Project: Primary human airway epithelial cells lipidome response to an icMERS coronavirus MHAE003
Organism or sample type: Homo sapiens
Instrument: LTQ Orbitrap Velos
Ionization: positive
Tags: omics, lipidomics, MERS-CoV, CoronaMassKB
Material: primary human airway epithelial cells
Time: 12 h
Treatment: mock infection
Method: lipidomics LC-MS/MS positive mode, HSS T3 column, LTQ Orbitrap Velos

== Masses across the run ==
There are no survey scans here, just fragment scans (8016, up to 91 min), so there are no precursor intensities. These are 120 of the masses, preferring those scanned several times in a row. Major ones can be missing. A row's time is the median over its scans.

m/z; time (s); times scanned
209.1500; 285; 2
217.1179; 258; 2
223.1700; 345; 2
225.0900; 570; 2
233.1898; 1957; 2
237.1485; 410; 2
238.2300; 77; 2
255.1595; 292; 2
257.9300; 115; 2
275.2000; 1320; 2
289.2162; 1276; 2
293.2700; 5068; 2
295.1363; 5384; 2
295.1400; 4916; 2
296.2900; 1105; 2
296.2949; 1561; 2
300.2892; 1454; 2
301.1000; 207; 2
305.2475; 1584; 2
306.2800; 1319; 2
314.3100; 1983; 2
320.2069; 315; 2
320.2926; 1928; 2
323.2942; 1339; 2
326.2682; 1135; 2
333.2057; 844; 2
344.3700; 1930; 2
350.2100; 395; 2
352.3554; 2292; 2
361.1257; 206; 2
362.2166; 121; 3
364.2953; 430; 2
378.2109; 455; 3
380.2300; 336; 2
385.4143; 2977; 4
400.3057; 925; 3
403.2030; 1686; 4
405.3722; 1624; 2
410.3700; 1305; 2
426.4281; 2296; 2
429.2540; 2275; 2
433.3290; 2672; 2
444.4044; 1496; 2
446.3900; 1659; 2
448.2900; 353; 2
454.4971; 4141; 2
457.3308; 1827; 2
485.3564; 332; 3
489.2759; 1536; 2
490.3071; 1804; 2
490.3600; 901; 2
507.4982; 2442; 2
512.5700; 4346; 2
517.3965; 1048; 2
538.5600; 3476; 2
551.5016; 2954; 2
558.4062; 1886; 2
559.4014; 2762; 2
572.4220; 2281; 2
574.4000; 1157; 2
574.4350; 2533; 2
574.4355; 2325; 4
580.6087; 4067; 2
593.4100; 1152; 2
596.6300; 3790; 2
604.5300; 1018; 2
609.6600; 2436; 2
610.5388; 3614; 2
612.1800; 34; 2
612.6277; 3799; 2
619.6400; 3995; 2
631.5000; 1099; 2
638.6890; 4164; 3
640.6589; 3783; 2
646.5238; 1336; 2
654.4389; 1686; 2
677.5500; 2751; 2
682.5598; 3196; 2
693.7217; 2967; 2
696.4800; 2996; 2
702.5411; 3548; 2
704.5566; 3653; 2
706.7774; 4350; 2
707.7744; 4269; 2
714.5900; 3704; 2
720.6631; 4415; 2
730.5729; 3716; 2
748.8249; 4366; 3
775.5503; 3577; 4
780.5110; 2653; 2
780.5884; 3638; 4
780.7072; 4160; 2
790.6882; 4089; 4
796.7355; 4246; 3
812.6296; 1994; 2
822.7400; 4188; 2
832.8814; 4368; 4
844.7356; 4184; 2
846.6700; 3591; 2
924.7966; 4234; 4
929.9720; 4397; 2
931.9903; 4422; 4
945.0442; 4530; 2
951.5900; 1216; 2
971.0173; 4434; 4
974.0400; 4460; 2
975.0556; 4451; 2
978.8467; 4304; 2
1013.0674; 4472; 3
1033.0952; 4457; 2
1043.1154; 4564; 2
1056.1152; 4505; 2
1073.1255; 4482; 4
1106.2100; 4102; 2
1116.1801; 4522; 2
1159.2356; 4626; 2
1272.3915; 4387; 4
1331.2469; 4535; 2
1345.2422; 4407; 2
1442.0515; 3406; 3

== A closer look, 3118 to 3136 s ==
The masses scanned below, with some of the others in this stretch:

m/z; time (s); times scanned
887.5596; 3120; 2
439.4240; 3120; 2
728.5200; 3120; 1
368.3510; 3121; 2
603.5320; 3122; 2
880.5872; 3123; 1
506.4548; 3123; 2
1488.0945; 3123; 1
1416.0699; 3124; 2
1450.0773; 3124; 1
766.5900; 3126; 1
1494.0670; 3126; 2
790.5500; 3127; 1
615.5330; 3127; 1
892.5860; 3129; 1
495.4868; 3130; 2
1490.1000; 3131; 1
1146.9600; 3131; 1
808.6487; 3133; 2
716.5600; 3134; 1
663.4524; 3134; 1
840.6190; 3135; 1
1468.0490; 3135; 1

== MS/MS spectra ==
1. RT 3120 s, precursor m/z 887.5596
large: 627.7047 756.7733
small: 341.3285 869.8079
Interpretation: Tentative composition C47H84O13P+. A better scan would help confirm this. Much of the strong signal is not assigned to this ion.

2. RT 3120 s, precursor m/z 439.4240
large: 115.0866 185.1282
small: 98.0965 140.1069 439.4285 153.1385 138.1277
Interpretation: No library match. Tentative formulas, best first: C27H55N2O2+, score 0.72. If right, neutral C27H54N2O2, [M+H]+. Small ions: 153.1385 C9H17N2+, 138.1277 C9H16N+, 115.0866 C5H11N2O+, 98.0965 C6H12N+.

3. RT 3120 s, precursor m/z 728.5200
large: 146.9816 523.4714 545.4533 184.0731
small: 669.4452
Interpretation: Ion C38H76NNaO8P+, likely [M+Na]+ of C38H76NO8P; structure open. Likely class: Glycerophospholipids.

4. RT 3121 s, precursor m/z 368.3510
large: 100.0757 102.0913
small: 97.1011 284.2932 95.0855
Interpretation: Ion C23H46NO2+, likely [M+H]+ of C23H45NO2; structure open.

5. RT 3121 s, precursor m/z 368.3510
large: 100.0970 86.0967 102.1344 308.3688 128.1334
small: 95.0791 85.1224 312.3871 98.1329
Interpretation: Tentative composition C23H46NO2+. Much of the strong signal is not assigned to this ion.

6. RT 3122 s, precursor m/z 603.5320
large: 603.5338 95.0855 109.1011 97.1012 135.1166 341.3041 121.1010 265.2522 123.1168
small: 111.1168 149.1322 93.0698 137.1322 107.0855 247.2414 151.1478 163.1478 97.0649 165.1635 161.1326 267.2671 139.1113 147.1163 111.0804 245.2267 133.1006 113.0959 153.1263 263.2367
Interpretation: Ion C39H71O4+, likely [M+H-H2O]+ of C39H72O5; structure open. Likely class: Glycerolipids.

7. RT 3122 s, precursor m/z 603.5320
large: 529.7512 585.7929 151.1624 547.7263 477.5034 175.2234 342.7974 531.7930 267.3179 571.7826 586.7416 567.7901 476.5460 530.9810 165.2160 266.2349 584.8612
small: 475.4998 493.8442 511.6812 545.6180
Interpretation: Ion formula C39H71O4+; adduct and structure open. A better scan would help confirm this.

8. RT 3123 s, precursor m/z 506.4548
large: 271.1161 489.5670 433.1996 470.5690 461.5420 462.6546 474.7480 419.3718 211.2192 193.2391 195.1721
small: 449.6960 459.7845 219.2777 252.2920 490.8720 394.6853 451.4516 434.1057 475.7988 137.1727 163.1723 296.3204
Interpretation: Ion formula C32H60NO3+; adduct and structure open. A better scan would help confirm this. Much of the strong signal is not assigned to this ion.

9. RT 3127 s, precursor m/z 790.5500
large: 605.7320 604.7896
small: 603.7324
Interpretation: Tentative composition C42H79NO10P+. What was isolated is the M+2 isotope of that ion.

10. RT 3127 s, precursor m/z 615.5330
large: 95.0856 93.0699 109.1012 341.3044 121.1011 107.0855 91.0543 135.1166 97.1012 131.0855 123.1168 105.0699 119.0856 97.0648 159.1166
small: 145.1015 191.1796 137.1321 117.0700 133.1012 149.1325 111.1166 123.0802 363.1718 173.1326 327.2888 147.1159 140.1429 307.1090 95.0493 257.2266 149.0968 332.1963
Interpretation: Tentative composition C40H71O4+. Likely class: Glycerolipids.

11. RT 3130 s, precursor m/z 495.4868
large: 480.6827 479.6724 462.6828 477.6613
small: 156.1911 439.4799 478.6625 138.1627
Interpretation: Ion formula C31H63N2O2+; adduct and structure open. A better scan would help confirm this. Much of the strong signal is not assigned to this ion.

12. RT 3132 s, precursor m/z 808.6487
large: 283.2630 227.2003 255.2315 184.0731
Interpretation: [M+NH4]+ of C44H86O11; probably CCCCCCCCCCCCCCCC(=O)OCCOCCOCCOCCOCCOCCOCCOCCOC(=O)CCCCCCCCCCC or a near isomer.

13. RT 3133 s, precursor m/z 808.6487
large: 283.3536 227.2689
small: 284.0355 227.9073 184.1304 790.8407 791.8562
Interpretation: Ion formula C44H90NO11+; adduct and structure open. A better scan would help confirm this. Much of the strong signal is not assigned to this ion.

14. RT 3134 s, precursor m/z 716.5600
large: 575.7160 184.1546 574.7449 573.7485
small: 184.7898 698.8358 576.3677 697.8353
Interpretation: Tentative composition C40H79NO7P+. A better scan would help confirm this. Much of the strong signal is not assigned to this ion.

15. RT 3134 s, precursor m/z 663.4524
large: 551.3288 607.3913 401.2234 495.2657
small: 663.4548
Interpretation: [M+H]+ of C42H63O4P; probably Tris(2,4-di-tert-butylphenyl)phosphate, CC(C)(C)c1ccc(OP(=O)(Oc2ccc(C(C)(C)C)cc2C(C)(C)C)Oc2ccc(C(C)(C)C)cc2C(C)(C)C)c(C(C)(C)C)c1 or a near isomer. Likely class: Organic phosphoric acids and derivatives.
Ranked candidates for C42H63O4P [M+H]+: Tris(2,4-di-tert-butylphenyl)phosphate, CC(C)(C)c1ccc(OP(=O)(Oc2ccc(C(C)(C)C)cc2C(C)(C)C)Oc2ccc(C(C)(C)C)cc2C(C)(C)C)c(C(C)(C)C)c1 0.38; none of these 0.62

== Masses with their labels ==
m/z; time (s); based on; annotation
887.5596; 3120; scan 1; tentatively C47H84O13P+ (the spectrum may be mixed)
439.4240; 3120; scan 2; unknown
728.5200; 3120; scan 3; probably C38H76NO8P [M+Na]+
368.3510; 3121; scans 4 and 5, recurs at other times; probably C23H45NO2 [M+H]+ (perhaps background, or a peak's tail)
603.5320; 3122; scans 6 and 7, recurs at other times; probably C39H72O5 [M+H-H2O]+ (perhaps background, or a peak's tail)
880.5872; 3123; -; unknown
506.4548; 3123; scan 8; probably C32H60NO3+ (the spectrum may be mixed)
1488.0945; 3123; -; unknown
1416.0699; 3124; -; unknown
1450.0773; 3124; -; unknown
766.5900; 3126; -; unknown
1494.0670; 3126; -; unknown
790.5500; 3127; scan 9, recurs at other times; perhaps an isotope peak of C42H79NO10P+ (perhaps background, or a peak's tail)
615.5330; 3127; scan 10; tentatively C40H71O4+
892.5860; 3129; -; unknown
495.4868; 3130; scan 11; probably C31H63N2O2+ (the spectrum may be mixed)
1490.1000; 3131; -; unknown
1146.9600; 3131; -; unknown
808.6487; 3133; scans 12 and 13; likely CCCCCCCCCCCCCCCC(=O)OCCOCCOCCOCCOCCOCCOCCOCCOC(=O)CCCCCCCCCCC or an isomer, C44H86O11 [M+NH4]+, usually a lab contaminant
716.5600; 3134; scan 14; tentatively C40H79NO7P+ (the spectrum may be mixed)
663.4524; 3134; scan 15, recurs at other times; likely Tris(2,4-di-tert-butylphenyl)phosphate or an isomer, C42H63O4P [M+H]+, usually a lab contaminant (perhaps background, or a peak's tail)
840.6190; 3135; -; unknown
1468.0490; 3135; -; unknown